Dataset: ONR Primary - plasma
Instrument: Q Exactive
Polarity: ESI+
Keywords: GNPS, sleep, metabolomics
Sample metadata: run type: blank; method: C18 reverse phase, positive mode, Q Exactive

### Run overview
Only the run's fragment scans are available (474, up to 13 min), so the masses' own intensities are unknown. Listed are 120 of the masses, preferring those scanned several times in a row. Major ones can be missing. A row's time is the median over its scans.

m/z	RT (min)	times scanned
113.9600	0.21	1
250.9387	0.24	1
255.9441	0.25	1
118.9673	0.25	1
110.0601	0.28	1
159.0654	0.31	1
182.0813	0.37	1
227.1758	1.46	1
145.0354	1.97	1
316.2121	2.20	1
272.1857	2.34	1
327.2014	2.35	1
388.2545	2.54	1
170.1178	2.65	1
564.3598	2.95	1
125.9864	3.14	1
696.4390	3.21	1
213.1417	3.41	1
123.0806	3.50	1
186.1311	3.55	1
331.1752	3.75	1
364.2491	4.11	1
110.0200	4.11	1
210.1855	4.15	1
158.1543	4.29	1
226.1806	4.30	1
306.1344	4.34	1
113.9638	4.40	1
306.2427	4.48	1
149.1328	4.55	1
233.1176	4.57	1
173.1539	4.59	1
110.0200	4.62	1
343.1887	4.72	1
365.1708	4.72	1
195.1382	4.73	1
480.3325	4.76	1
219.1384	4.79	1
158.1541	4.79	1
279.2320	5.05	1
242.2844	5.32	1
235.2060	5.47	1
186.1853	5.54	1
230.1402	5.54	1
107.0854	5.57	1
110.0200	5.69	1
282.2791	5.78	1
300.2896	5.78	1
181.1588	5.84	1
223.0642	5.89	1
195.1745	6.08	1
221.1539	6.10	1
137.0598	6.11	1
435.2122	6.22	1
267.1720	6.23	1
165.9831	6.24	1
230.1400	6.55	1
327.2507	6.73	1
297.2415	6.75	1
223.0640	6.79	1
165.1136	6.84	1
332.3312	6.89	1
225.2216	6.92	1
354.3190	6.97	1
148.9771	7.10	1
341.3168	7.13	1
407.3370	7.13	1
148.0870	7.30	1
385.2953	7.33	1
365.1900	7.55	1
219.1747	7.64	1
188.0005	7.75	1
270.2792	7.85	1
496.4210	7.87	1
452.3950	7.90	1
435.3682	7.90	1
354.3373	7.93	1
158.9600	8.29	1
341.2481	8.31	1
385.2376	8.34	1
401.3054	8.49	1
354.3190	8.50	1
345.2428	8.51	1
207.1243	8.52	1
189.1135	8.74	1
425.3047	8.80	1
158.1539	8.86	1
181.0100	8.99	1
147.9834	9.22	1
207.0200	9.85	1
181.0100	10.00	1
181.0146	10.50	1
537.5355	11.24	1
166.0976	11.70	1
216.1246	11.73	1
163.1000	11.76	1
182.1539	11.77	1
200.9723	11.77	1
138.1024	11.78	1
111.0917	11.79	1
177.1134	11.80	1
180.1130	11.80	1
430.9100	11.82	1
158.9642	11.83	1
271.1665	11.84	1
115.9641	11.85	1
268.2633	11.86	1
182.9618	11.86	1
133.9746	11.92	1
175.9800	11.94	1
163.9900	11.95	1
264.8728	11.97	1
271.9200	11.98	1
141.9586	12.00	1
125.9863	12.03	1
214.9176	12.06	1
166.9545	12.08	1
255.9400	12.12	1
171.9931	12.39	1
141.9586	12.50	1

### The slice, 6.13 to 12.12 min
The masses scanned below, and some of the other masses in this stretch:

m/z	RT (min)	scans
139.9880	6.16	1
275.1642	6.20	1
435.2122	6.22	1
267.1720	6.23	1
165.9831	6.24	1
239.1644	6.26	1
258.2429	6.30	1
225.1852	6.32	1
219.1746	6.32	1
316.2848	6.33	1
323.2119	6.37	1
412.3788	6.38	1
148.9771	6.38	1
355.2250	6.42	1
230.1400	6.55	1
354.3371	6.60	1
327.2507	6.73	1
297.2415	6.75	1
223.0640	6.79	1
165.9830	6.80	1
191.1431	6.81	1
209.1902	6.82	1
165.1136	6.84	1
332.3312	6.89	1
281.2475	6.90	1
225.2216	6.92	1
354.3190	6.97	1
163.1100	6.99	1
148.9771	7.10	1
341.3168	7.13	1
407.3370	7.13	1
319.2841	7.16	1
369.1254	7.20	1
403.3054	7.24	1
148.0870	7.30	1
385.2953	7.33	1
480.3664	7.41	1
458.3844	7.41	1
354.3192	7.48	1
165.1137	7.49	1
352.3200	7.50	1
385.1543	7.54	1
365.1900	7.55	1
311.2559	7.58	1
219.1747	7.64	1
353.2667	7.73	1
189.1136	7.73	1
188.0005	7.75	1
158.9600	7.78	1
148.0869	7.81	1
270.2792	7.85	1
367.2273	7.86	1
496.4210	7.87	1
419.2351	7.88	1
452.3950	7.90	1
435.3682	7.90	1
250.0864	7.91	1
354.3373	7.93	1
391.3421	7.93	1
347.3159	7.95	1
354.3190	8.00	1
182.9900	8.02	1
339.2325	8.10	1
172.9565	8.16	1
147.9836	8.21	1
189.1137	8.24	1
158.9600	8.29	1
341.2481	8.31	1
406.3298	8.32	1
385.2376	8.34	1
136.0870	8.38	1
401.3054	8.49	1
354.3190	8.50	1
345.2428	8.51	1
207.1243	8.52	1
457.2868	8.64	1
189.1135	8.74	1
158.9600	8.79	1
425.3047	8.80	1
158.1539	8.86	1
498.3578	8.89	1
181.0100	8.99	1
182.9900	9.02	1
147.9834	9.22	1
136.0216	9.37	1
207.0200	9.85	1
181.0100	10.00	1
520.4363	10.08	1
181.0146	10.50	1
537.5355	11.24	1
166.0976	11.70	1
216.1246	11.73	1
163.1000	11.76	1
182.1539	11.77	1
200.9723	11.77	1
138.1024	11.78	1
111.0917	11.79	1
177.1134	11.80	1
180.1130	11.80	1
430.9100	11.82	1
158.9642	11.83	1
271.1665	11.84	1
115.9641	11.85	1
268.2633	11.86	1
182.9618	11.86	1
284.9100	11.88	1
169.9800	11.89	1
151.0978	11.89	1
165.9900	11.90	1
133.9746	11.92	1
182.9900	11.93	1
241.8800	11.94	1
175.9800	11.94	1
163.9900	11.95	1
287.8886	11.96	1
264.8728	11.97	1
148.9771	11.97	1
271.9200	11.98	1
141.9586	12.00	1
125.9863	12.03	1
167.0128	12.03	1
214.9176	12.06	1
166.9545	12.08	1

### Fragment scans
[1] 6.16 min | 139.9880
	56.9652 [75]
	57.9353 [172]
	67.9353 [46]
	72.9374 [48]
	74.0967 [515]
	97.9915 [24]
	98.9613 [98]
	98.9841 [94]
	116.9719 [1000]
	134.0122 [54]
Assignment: Likely inorganic or metal-containing ion.

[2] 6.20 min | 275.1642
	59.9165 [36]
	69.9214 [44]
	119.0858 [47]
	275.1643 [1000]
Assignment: Ion formula probably C17H23O3+.

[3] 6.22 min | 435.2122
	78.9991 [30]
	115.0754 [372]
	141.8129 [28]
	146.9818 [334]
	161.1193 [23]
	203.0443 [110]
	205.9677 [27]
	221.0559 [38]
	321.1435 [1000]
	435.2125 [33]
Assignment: C18H37NaO8P+; most likely C18H37O8P as [M+Na]+. No structure assigned. Likely class: Organic phosphoric acids and derivatives.
Fragment ions:
  115.0754 = C6H11O2+
  146.9818 = C2H5NaO4P+
  203.0443 = C6H13NaO4P+
  321.1435 = C12H27NaO6P+
  435.2125 = C18H37NaO8P+ (precursor)
Candidates for C18H37O8P [M+Na]+, with the chance of each:
  bis(2-butoxyethyl) 2-(4-oxobutoxy)ethyl phosphate, CCCCOCCOP(=O)(OCCOCCCC)OCCOCCCC=O (11%)
  CCCCOCCOP(=O)(OCCOCCCC)OCCOC(=O)CCC (in silico) (8%)
  CCCCOCCOP(=O)(OCCOCCCC)OCCOC(=O)C(C)C (in silico) (3%)
  not listed (78%)

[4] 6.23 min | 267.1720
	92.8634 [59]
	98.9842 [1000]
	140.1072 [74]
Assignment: C12H28O4P+; most likely C12H27O4P as [M+H]+. No structure assigned. Likely class: Organic phosphoric acids and derivatives.
Fragment ions:
  98.9842 = H4O4P+
Candidates for C12H27O4P [M+H]+, with the chance of each:
  Tributyl phosphate, CCCCOP(=O)(OCCCC)OCCCC (31%)
  Triisobutyl phosphate, CC(C)COP(=O)(OCC(C)C)OCC(C)C (5%)
  not listed (64%)

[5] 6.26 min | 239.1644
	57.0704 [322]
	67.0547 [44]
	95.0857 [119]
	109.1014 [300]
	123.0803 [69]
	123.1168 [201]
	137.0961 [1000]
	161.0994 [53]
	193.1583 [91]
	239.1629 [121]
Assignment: The ion is C14H23O3+.
Fragment ions:
  57.0704 = C4H9+
  67.0547 = C5H7+
  95.0857 = C7H11+
  109.1014 = C8H13+
  123.0803 = C8H11O+
  123.1168 = C9H15+
  137.0961 = C9H13O+
  193.1583 = C13H21O+ (CH2O2 lost)
  239.1629 = C14H23O3+ (precursor)

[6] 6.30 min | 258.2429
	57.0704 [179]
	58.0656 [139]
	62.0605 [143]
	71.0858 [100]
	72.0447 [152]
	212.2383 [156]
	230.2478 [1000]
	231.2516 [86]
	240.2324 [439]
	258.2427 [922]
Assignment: C15H32NO2+; most likely C15H31NO2 as [M+H]+. No structure assigned. Likely class: Carboxylic acids and derivatives.
Fragment ions:
  57.0704 = C4H9+
  58.0656 = C3H8N+
  62.0605 = C2H8NO+
  71.0858 = C5H11+
  72.0447 = C3H6NO+
  212.2383 = C14H30N+ (CH2O2 lost)
  230.2478 = C14H32NO+ (CO lost)
  240.2324 = C15H30NO+ (H2O lost)
  258.2427 = C15H32NO2+ (precursor)
Candidates for C15H31NO2 [M+H]+, with the chance of each:
  CCCCCCCCCCCCN(C=O)CCO (in silico) (20%)
  not listed (80%)

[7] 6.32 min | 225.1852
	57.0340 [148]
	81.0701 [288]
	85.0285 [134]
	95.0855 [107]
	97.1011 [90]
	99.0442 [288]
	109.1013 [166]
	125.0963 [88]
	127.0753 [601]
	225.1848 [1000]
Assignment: The ion is C14H25O2+.
Fragment ions:
  57.0340 = C3H5O+
  81.0701 = C6H9+
  85.0285 = C4H5O2+
  95.0855 = C7H11+
  97.1011 = C7H13+
  99.0442 = C5H7O2+
  109.1013 = C8H13+
  125.0963 = C8H13O+
  127.0753 = C7H11O2+ (C7H14 lost)
  225.1848 = C14H25O2+ (precursor)

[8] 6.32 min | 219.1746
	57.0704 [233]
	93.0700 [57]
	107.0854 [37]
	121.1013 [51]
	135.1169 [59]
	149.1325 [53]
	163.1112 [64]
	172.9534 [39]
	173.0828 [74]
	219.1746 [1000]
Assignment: The ion is C15H23O+.
Fragment ions:
  57.0704 = C4H9+
  93.0700 = C7H9+
  107.0854 = C8H11+
  121.1013 = C9H13+ (C6H10O lost)
  135.1169 = C10H15+ (C5H8O lost)
  149.1325 = C11H17+ (C4H6O lost)
  163.1112 = C11H15O+ (C4H8 lost)
  219.1746 = C15H23O+ (precursor)

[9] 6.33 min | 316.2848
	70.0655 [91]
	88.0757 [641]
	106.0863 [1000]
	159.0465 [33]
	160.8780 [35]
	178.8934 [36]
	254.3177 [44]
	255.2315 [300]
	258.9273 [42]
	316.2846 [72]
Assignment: Likely N,N-bis(2-hydroxyethyl)tetradecanamide, CCCCCCCCCCCCCC(=O)N(CCO)CCO or a close isomer (C18H37NO3, [M+H]+). Likely class: Fatty Acyls.
Fragment ions:
  70.0655 = C4H8N+
  88.0757 = C4H10NO+
  106.0863 = C4H12NO2+
  255.2315 = C16H31O2+ (C2H7NO lost)
  316.2846 = C18H38NO3+ (precursor)

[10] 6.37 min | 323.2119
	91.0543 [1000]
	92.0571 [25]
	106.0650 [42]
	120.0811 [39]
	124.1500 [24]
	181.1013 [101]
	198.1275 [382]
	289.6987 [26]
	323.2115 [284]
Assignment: C21H27N2O+; most likely C21H26N2O as [M+H]+. No structure assigned. Likely class: Benzene and substituted derivatives.
Fragment ions:
  91.0543 = C7H7+
  106.0650 = C7H8N+
  181.1013 = C14H13+
  198.1275 = C14H16N+
  323.2115 = C21H27N2O+ (precursor)
Candidates for C21H26N2O [M+H]+, with the chance of each:
  3-Cyclohexyl-1,1-dibenzylurea, O=C(NC1CCCCC1)N(Cc1ccccc1)Cc1ccccc1 (35%)
  not listed (65%)

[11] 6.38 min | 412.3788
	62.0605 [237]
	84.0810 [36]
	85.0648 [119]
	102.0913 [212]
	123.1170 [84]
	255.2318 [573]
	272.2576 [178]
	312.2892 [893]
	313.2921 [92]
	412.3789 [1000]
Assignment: C25H50NO3+; most likely C25H49NO3 as [M+H]+. No structure assigned. Likely class: Fatty Acyls.
Fragment ions:
  62.0605 = C2H8NO+
  85.0648 = C5H9O+
  102.0913 = C5H12NO+
  123.1170 = C9H15+
  255.2318 = C16H31O2+
  272.2576 = C16H34NO2+
  312.2892 = C19H38NO2+
  412.3789 = C25H50NO3+ (precursor)
Candidates for C25H49NO3 [M+H]+, with the chance of each:
  CCCCCCCCCCCCCC(=O)OCCN1C(C)(C)CC(O)CC1(C)C (in silico) (18%)
  not listed (82%)

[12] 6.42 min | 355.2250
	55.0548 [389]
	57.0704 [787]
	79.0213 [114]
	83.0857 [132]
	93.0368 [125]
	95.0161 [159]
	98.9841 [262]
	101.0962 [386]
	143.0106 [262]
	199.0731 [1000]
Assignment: C16H36O6P+; most likely C16H35O6P as [M+H]+. No structure assigned.
Fragment ions:
  55.0548 = C4H7+
  57.0704 = C4H9+
  83.0857 = C6H11+
  98.9841 = H4O4P+
  101.0962 = C6H13O+
  143.0106 = C2H8O5P+
  199.0731 = C6H16O5P+
Candidates for C16H35O6P [M+H]+, with the chance of each:
  CCCCOCCOP(=O)(OCCCC)OCCOCCCC (in silico) (21%)
  not listed (79%)

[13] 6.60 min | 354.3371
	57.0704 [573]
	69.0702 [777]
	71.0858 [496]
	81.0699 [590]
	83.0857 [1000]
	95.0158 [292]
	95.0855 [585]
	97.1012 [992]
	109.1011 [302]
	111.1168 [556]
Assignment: The ion is C22H44NO2+.
Fragment ions:
  57.0704 = C4H9+
  69.0702 = C5H9+
  71.0858 = C5H11+
  81.0699 = C6H9+
  83.0857 = C6H11+
  95.0855 = C7H11+
  97.1012 = C7H13+
  109.1011 = C8H13+
  111.1168 = C8H15+

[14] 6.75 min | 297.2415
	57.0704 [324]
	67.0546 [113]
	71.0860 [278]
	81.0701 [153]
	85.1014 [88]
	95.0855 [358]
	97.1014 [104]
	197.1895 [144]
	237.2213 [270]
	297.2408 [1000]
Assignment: The ion is C18H33O3+.
Fragment ions:
  57.0704 = C4H9+
  67.0546 = C5H7+
  71.0860 = C5H11+
  81.0701 = C6H9+
  85.1014 = C6H13+
  95.0855 = C7H11+
  97.1014 = C7H13+
  197.1895 = C13H25O+
  237.2213 = C16H29O+ (C2H4O2 lost)
  297.2408 = C18H33O3+ (precursor)

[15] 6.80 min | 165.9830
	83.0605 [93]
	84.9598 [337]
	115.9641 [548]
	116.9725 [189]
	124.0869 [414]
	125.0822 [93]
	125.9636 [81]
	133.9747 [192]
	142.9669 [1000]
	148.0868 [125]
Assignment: Likely inorganic or metal-containing ion.

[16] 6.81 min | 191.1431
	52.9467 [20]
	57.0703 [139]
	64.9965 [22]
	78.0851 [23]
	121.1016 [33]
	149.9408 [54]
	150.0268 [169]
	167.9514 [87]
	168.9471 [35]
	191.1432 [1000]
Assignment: Ion formula probably C13H19O+.

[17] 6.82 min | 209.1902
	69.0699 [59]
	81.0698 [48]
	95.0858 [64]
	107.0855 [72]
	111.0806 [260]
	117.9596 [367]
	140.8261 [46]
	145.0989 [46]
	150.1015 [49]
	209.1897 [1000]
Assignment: Ion formula probably C14H25O+.

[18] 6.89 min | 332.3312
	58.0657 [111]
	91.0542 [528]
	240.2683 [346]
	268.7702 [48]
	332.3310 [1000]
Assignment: [M]+ of C23H42N: Benzyl-dimethyl-tetradecylammonium, CCCCCCCCCCCCCC[N+](C)(C)Cc1ccccc1, or an isomer much like it. Likely class: Benzene and substituted derivatives.
Fragment ions:
  58.0657 = C3H8N+
  91.0542 = C7H7+
  240.2683 = C16H34N+ (C7H8 lost)
  332.3310 = C23H42N+ (precursor)

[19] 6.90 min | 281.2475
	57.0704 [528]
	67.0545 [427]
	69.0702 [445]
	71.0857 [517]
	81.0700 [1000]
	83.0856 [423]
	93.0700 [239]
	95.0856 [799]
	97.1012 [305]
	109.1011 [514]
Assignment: The ion is C18H33O2+. Likely class: Fatty Acyls.
Fragment ions:
  57.0704 = C4H9+
  67.0545 = C5H7+
  69.0702 = C5H9+
  71.0857 = C5H11+
  81.0700 = C6H9+
  83.0856 = C6H11+
  93.0700 = C7H9+
  95.0856 = C7H11+
  97.1012 = C7H13+
  109.1011 = C8H13+

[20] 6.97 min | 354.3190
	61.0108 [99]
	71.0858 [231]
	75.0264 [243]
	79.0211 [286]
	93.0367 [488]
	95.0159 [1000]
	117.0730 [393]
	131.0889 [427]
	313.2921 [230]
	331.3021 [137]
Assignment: By mass alone: 71.0858 C5H11+. Formula: undetermined. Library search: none.

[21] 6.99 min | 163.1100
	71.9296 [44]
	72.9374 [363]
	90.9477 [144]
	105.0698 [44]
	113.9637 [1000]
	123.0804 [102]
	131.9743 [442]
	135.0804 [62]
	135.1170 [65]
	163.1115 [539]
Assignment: By mass alone: 135.1170 C10H15+, 135.0804 C9H11O+, 123.0804 C8H11O+. Formula: undetermined. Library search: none.

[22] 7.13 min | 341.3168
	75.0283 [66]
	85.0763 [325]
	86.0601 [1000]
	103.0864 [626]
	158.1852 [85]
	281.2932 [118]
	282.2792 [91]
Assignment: C20H41N2O2+; most likely C20H40N2O2 as [M+H]+. No structure assigned.
Fragment ions:
  85.0763 = C4H9N2+
  86.0601 = C4H8NO+
  103.0864 = C4H11N2O+
  282.2792 = C18H36NO+ (C2H5NO lost)
Candidates for C20H40N2O2 [M+H]+, with the chance of each:
  CCCCCCCCCCCCCCCC(=O)NCCNC(C)=O (in silico) (20%)
  not listed (80%)

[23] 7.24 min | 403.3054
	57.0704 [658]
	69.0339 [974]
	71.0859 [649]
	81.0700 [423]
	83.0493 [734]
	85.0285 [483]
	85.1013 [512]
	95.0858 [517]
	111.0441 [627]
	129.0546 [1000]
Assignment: [M+H]+ of C22H42O6; a weak lead is Span 40, CCCCCCCCCCCCCCCC(=O)OCC(O)C1OCC(O)C1O or something close to it. Likely class: Fatty Acyls.
Fragment ions:
  57.0704 = C4H9+
  69.0339 = C4H5O+
  71.0859 = C5H11+
  81.0700 = C6H9+
  83.0493 = C5H7O+
  85.0285 = C4H5O2+
  85.1013 = C6H13+
  95.0858 = C7H11+
  111.0441 = C6H7O2+
  129.0546 = C6H9O3+

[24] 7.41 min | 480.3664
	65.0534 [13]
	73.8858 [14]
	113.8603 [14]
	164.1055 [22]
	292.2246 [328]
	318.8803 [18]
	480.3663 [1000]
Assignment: Ion formula probably C26H51NNaO5+.
Fragment ions:
  164.1055 = C8H15NNaO+
  292.2246 = C16H31NNaO2+
  480.3663 = C26H51NNaO5+ (precursor)

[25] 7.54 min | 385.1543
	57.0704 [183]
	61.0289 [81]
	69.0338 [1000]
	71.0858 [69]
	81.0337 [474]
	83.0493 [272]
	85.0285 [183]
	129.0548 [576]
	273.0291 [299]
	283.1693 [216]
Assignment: By mass alone: 129.0548 C6H9O3+, 85.0285 C4H5O2+, 83.0493 C5H7O+, 81.0337 C5H5O+, 71.0858 C5H11+, 69.0338 C4H5O+, 61.0289 C2H5O2+, 57.0704 C4H9+. Ranked ion formulas (unconfirmed): C24H21N2O3+ 0.38; C20H27NaO4P+ 0.13. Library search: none.

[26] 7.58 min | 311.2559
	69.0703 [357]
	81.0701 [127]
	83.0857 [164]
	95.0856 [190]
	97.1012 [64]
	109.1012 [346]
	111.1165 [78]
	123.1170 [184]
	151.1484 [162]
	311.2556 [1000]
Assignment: By mass alone: 111.1165 C8H15+, 109.1012 C8H13+, 97.1012 C7H13+, 95.0856 C7H11+, 83.0857 C6H11+, 81.0701 C6H9+, 69.0703 C5H9+. Formula: undetermined. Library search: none.

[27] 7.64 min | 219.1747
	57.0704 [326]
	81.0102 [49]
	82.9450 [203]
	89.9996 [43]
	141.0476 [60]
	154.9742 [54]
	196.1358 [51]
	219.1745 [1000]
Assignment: Ion formula probably C15H23O+. This spectrum alone may not be enough to confirm it.

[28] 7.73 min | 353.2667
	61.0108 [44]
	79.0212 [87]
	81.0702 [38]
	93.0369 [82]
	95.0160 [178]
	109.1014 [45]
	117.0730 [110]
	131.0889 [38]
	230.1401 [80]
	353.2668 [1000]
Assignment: By mass alone: 109.1014 C8H13+, 81.0702 C6H9+. Formula: undetermined. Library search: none.

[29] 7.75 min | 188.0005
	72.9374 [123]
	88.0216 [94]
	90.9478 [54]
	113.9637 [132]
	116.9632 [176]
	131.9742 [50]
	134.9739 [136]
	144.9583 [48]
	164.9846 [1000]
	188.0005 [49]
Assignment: Likely inorganic or metal-containing ion.

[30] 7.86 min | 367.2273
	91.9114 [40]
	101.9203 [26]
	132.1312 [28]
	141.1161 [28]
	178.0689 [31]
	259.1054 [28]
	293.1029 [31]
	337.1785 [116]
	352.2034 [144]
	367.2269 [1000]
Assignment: Tentatively Drospirenone, CC12CCC(=O)C=C1C1CC1C1C2CCC2(C)C1C1CC1C21CCC(=O)O1 (C24H30O3, [M+H]+).
Fragment ions:
  337.1785 = C22H25O3+ (C2H6 lost)
  352.2034 = C23H28O3+•
  367.2269 = C24H31O3+ (precursor)
Candidates for C24H30O3 [M+H]+, with the chance of each:
  Drospirenone, CC12CCC(=O)C=C1C1CC1C1C2CCC2(C)C1C1CC1C21CCC(=O)O1 (51%)
  not listed (49%)

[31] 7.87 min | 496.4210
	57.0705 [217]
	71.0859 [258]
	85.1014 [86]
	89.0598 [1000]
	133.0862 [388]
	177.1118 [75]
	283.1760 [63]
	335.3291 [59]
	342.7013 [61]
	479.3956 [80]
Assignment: [M+NH4]+ of C26H54O7; a weak lead is 3,6,9,12,15,18-Hexaoxadotriacontan-1-ol, CCCCCCCCCCCCCCOCCOCCOCCOCCOCCOCCO or something close to it. Likely class: Organooxygen compounds.
Fragment ions:
  57.0705 = C4H9+
  71.0859 = C5H11+
  85.1014 = C6H13+
  283.1760 = C12H27O7+
  479.3956 = C26H55O7+ (NH3 lost)

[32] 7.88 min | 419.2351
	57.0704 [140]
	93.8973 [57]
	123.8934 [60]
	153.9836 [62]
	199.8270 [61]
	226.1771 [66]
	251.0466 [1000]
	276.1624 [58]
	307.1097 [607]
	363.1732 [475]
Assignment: [M+H]+ of C24H35O4P; a weak lead is CC(C)(C)c1ccc(OP(=O)(O)Oc2ccccc2C(C)(C)C)c(C(C)(C)C)c1 or something close to it. Likely class: Organic phosphoric acids and derivatives.
Fragment ions:
  57.0704 = C4H9+
  251.0466 = C12H12O4P+
  307.1097 = C16H20O4P+
  363.1732 = C20H28O4P+ (C4H8 lost)
Candidates for C24H35O4P [M+H]+, with the chance of each:
  CC(C)(C)c1ccc(OP(=O)(O)Oc2ccccc2C(C)(C)C)c(C(C)(C)C)c1 (22%)
  CC(C)(C)c1ccc(OP(=O)(O)Oc2ccc(C(C)(C)C)cc2C(C)(C)C)cc1 (in silico) (5%)
  not listed (73%)

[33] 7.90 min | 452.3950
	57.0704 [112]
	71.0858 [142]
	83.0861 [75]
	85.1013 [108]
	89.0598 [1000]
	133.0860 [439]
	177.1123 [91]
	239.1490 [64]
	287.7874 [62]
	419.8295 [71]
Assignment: [M+NH4]+ of C24H50O6; a weak lead is CCCCCCCCCCCCCCOCCOCCOCCOCCOCCO or something close to it. Likely class: Organooxygen compounds.
Fragment ions:
  57.0704 = C4H9+
  71.0858 = C5H11+
  83.0861 = C6H11+
  85.1013 = C6H13+
  239.1490 = C10H23O6+

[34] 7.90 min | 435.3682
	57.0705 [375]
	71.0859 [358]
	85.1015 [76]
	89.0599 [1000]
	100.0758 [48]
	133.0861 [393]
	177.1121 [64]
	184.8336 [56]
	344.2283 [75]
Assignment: Appears at about the same time as scan 33, and the two masses fit one molecule, C24H50O6, as [M+NH4]+ there and [M+H]+ here. [M+H]+ of C24H50O6; a weak lead is CCCCCCCCCCCCCCOCCOCCOCCOCCOCCO or something close to it. Likely class: Organooxygen compounds.
Fragment ions:
  57.0705 = C4H9+
  71.0859 = C5H11+
  85.1015 = C6H13+

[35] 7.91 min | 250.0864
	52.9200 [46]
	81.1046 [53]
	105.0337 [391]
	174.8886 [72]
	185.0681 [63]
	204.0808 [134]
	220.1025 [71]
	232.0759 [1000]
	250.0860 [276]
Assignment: Tentatively 2-Cyano-3,3-diphenylacrylic acid, N#CC(C(=O)O)=C(c1ccccc1)c1ccccc1 (C16H11NO2, [M+H]+).
Fragment ions:
  105.0337 = C7H5O+
  204.0808 = C15H10N+ (CH2O2 lost)
  232.0759 = C16H10NO+ (H2O lost)
  250.0860 = C16H12NO2+ (precursor)
Candidates for C16H11NO2 [M+H]+, with the chance of each:
  2-Cyano-3,3-diphenylacrylic acid, N#CC(C(=O)O)=C(c1ccccc1)c1ccccc1 (66%)
  not listed (34%)

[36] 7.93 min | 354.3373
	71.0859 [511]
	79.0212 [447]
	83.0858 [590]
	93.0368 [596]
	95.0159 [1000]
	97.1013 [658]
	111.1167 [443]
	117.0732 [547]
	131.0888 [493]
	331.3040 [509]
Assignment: Ion formula probably C22H44NO2+.
Fragment ions:
  71.0859 = C5H11+
  83.0858 = C6H11+
  97.1013 = C7H13+
  111.1167 = C8H15+

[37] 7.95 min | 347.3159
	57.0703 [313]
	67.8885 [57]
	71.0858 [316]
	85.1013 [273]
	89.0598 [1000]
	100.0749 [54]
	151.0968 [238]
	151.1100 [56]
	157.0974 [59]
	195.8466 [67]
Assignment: [M+H]+ of C20H42O4; a weak lead is 2-[2-(2-tetradecoxyethoxy)ethoxy]ethanol, CCCCCCCCCCCCCCOCCOCCOCCO or something close to it. Likely class: Organooxygen compounds.
Fragment ions:
  57.0703 = C4H9+
  71.0858 = C5H11+
  85.1013 = C6H13+
  151.0968 = C6H15O4+

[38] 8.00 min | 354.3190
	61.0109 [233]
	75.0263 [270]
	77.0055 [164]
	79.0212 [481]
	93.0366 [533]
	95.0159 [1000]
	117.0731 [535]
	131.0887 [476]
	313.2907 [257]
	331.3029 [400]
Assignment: Formula: undetermined. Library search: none.

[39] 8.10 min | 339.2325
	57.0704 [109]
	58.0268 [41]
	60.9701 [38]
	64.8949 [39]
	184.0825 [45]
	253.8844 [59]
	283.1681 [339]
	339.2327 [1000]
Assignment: Ion formula probably C23H31O2+.
Fragment ions:
  57.0704 = C4H9+
  283.1681 = C19H23O2+ (C4H8 lost)
  339.2327 = C23H31O2+ (precursor)

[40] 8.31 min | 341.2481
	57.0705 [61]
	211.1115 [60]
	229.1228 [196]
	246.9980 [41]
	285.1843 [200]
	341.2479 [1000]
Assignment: C23H33O2+; most likely C23H32O2 as [M+H]+. No structure assigned.
Fragment ions:
  57.0705 = C4H9+
  211.1115 = C15H15O+
  229.1228 = C15H17O2+
  285.1843 = C19H25O2+ (C4H8 lost)
  341.2479 = C23H33O2+ (precursor)

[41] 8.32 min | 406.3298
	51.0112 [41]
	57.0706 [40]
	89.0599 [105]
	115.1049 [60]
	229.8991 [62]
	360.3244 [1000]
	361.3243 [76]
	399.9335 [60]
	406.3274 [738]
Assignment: Mass differences fit CH2O2 to 360.3244. By mass alone: 89.0599 C4H9O2+. Ranked ion formulas (unconfirmed): C25H44NO3+ 0.62. If right, neutral C25H43NO3, [M+H]+. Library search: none.

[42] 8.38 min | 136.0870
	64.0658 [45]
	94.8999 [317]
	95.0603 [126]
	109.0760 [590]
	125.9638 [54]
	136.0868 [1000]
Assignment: C7H10N3+; most likely C7H9N3 as [M+H]+. No structure assigned.
Fragment ions:
  95.0603 = C5H7N2+ (C2H3N lost)
  109.0760 = C6H9N2+ (HCN lost)
  136.0868 = C7H10N3+ (precursor)
Candidates for C7H9N3 [M+H]+, with the chance of each:
  6,7-dihydro-5H-cyclopenta[d]pyrimidin-4-amine, Nc1ncnc2c1CCC2 (29%)
  [5-[(Z)-prop-1-enyl]pyrazol-1-yl]methanimine, CC=Cc1ccnn1C=N (6%)
  not listed (65%)

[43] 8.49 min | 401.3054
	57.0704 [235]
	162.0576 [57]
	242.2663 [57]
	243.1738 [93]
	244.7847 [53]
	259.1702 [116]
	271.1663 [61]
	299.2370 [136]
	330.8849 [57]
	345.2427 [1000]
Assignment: C26H41O3+; most likely C26H40O3 as [M+H]+. No structure assigned.
Fragment ions:
  57.0704 = C4H9+
  243.1738 = C17H23O+
  259.1702 = C17H23O2+
  299.2370 = C21H31O+
  345.2427 = C22H33O3+ (C4H8 lost)
Candidates for C26H40O3 [M+H]+, with the chance of each:
  CC(C)(C)Cc1cc(C(=O)C(C)(C)C)c(C(=O)C(C)(C)C)c(C(=O)C(C)(C)C)c1 (12%)
  not listed (88%)

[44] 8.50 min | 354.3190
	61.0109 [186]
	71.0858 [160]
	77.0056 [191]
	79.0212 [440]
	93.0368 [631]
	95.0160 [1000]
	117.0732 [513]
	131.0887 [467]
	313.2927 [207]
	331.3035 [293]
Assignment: By mass alone: 71.0858 C5H11+. Formula: undetermined. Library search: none.

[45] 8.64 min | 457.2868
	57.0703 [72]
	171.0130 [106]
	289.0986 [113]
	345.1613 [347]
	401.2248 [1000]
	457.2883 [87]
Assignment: C28H42O3P+; most likely C28H41O3P as [M+H]+. No structure assigned.
Fragment ions:
  57.0703 = C4H9+
  289.0986 = C16H18O3P+
  345.1613 = C20H26O3P+
  401.2248 = C24H34O3P+ (C4H8 lost)
  457.2883 = C28H42O3P+ (precursor)
Candidates for C28H41O3P [M+H]+, with the chance of each:
  CC(C)(C)c1cc(C(C)(C)C)c2op(O)oc3c(C(C)(C)C)cc(C(C)(C)C)cc3c2c1 (27%)
  not listed (73%)

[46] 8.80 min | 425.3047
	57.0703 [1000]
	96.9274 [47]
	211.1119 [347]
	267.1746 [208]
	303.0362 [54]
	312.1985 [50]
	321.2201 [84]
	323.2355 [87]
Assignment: Ion formula probably C28H41O3+.
Fragment ions:
  57.0703 = C4H9+
  211.1119 = C15H15O+
  267.1746 = C19H23O+
  321.2201 = C23H29O+
  323.2355 = C23H31O+

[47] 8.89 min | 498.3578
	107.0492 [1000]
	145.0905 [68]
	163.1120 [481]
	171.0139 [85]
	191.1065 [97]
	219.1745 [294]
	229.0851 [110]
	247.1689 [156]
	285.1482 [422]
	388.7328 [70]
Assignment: C31H48NO4+; most likely C31H44O4 as [M+NH4]+. No structure assigned.
Fragment ions:
  107.0492 = C7H7O+
  163.1120 = C11H15O+
  191.1065 = C12H15O2+
  219.1745 = C15H23O+
  229.0851 = C14H13O3+
  247.1689 = C16H23O2+
  285.1482 = C18H21O3+

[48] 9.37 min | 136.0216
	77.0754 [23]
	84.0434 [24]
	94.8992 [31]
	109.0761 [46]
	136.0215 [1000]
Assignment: Ion formula probably C7H6NS+.

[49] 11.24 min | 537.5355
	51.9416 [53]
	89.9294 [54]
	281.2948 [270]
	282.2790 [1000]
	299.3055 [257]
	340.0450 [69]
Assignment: Likely N-[2-(hexadecanoylamino)ethyl]hexadecanamide, CCCCCCCCCCCCCCCC(=O)NCCNC(=O)CCCCCCCCCCCCCCC or a close isomer (C34H68N2O2, [M+H]+). Likely class: Fatty Acyls.
Fragment ions:
  281.2948 = C18H37N2+
  282.2790 = C18H36NO+
  299.3055 = C18H39N2O+

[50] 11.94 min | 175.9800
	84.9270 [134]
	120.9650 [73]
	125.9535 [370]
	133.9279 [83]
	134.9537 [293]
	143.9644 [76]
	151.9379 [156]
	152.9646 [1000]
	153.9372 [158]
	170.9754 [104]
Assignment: Likely inorganic or metal-containing ion.

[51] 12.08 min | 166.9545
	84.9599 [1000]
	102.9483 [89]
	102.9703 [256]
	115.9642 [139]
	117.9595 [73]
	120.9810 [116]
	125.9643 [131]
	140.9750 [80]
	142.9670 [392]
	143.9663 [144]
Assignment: Likely inorganic or metal-containing ion.

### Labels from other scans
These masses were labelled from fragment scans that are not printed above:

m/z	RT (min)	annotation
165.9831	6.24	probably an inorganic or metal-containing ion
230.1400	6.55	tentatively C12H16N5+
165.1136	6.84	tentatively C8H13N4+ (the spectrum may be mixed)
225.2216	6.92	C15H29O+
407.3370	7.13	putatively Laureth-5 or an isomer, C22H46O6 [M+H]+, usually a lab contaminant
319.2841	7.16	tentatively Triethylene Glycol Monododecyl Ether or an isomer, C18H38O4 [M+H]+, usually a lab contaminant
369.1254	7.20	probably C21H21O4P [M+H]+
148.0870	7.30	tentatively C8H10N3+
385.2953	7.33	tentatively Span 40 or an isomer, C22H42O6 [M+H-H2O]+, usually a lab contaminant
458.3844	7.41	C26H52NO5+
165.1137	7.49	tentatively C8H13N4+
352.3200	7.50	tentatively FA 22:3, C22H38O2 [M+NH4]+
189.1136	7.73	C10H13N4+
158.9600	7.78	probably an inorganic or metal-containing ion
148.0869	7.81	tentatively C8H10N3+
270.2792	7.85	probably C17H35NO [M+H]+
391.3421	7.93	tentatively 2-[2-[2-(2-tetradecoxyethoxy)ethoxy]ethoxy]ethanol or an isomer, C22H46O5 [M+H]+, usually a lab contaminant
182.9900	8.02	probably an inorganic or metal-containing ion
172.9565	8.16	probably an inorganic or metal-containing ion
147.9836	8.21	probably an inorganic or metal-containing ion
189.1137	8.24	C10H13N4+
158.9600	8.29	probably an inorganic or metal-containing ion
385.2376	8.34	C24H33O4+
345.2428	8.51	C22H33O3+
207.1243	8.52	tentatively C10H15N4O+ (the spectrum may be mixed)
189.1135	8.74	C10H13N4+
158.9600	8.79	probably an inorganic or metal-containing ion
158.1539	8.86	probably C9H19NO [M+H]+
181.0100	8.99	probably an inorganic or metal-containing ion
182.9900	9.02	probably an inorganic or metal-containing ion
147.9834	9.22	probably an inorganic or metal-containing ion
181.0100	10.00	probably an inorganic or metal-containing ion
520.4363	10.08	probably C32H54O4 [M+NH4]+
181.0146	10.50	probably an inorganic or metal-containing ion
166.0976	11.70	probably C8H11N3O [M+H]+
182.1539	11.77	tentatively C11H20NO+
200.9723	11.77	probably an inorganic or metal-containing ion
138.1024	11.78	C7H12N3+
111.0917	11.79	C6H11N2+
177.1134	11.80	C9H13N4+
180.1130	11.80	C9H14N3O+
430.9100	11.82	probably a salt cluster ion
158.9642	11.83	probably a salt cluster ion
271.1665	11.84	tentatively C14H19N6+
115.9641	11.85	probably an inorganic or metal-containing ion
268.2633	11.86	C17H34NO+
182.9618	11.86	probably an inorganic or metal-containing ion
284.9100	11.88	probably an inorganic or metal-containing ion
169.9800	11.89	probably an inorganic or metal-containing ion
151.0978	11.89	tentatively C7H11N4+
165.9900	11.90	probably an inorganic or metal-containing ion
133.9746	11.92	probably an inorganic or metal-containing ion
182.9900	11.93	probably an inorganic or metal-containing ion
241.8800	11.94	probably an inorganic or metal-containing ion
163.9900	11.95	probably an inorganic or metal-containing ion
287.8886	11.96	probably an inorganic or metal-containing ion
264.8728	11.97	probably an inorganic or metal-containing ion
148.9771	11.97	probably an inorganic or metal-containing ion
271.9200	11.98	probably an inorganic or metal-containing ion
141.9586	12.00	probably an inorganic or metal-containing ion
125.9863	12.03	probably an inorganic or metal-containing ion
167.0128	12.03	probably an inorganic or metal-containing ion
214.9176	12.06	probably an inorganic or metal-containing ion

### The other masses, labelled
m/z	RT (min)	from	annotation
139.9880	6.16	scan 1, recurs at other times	probably an inorganic or metal-containing ion (perhaps background, or a peak's tail)
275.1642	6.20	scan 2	tentatively C17H23O3+
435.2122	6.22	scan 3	probably C18H37O8P [M+Na]+
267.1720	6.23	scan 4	probably C12H27O4P [M+H]+
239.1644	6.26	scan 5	C14H23O3+
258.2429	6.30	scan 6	probably C15H31NO2 [M+H]+
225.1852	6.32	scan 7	C14H25O2+
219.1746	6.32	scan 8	C15H23O+
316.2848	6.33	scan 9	likely N,N-bis(2-hydroxyethyl)tetradecanamide or an isomer, C18H37NO3 [M+H]+, usually a lab contaminant
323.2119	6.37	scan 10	probably C21H26N2O [M+H]+
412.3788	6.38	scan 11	probably C25H49NO3 [M+H]+
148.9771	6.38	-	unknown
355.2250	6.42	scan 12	probably C16H35O6P [M+H]+
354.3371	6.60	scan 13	C22H44NO2+
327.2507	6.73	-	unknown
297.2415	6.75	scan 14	C18H33O3+
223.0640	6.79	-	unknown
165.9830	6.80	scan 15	probably an inorganic or metal-containing ion
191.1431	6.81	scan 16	tentatively C13H19O+
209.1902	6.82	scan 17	tentatively C14H25O+
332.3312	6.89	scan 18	Benzyl-dimethyl-tetradecylammonium or an isomer, C23H42N [M]+, usually a lab contaminant
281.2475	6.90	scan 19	C18H33O2+
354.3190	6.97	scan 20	unknown
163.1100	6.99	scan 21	unknown
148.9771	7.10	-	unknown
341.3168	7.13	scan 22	probably C20H40N2O2 [M+H]+
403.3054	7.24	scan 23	tentatively Span 40 or an isomer, C22H42O6 [M+H]+, usually a lab contaminant
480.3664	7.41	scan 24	tentatively C26H51NNaO5+
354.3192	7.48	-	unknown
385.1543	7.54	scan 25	unknown
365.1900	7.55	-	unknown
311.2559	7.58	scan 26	unknown
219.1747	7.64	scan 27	tentatively C15H23O+
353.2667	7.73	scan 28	unknown
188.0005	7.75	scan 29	probably an inorganic or metal-containing ion
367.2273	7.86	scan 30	tentatively Drospirenone, C24H30O3 [M+H]+
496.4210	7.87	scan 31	tentatively 3,6,9,12,15,18-Hexaoxadotriacontan-1-ol or an isomer, C26H54O7 [M+NH4]+, usually a lab contaminant
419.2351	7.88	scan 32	tentatively CC(C)(C)c1ccc(OP(=O)(O)Oc2ccccc2C(C)(C)C)c(C(C)(C)C)c1 or an isomer, C24H35O4P [M+H]+, usually a lab contaminant
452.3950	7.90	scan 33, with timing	probably [M+NH4]+ of the molecule that gives 435.3682 (tentatively CCCCCCCCCCCCCCOCCOCCOCCOCCOCCO or an isomer), usually a lab contaminant
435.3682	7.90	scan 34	tentatively CCCCCCCCCCCCCCOCCOCCOCCOCCOCCO or an isomer, C24H50O6 [M+H]+, usually a lab contaminant
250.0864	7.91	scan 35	tentatively 2-Cyano-3,3-diphenylacrylic acid, C16H11NO2 [M+H]+
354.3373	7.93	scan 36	tentatively C22H44NO2+
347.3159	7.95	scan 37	tentatively 2-[2-(2-tetradecoxyethoxy)ethoxy]ethanol or an isomer, C20H42O4 [M+H]+, usually a lab contaminant
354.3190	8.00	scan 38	unknown
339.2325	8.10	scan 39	tentatively C23H31O2+
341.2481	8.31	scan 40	probably C23H32O2 [M+H]+
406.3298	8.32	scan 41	unknown
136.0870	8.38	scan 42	probably C7H9N3 [M+H]+
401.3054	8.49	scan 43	probably C26H40O3 [M+H]+
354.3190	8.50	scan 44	unknown
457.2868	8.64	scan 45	probably C28H41O3P [M+H]+
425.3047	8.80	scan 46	tentatively C28H41O3+
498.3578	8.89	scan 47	probably C31H44O4 [M+NH4]+
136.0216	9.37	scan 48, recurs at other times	tentatively C7H6NS+ (perhaps background, or a peak's tail)
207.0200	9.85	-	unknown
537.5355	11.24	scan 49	likely N-[2-(hexadecanoylamino)ethyl]hexadecanamide or an isomer, C34H68N2O2 [M+H]+, usually a lab contaminant
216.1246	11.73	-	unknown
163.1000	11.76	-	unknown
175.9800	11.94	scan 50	probably an inorganic or metal-containing ion
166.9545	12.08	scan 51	probably an inorganic or metal-containing ion

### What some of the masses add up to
- At 7.90 min, 2 masses probably come from one molecule, tentatively CCCCCCCCCCCCCCOCCOCCOCCOCCOCCO or an isomer (C24H50O6), usually a lab contaminant: 435.3682 [M+H]+ and 452.3950 [M+NH4]+.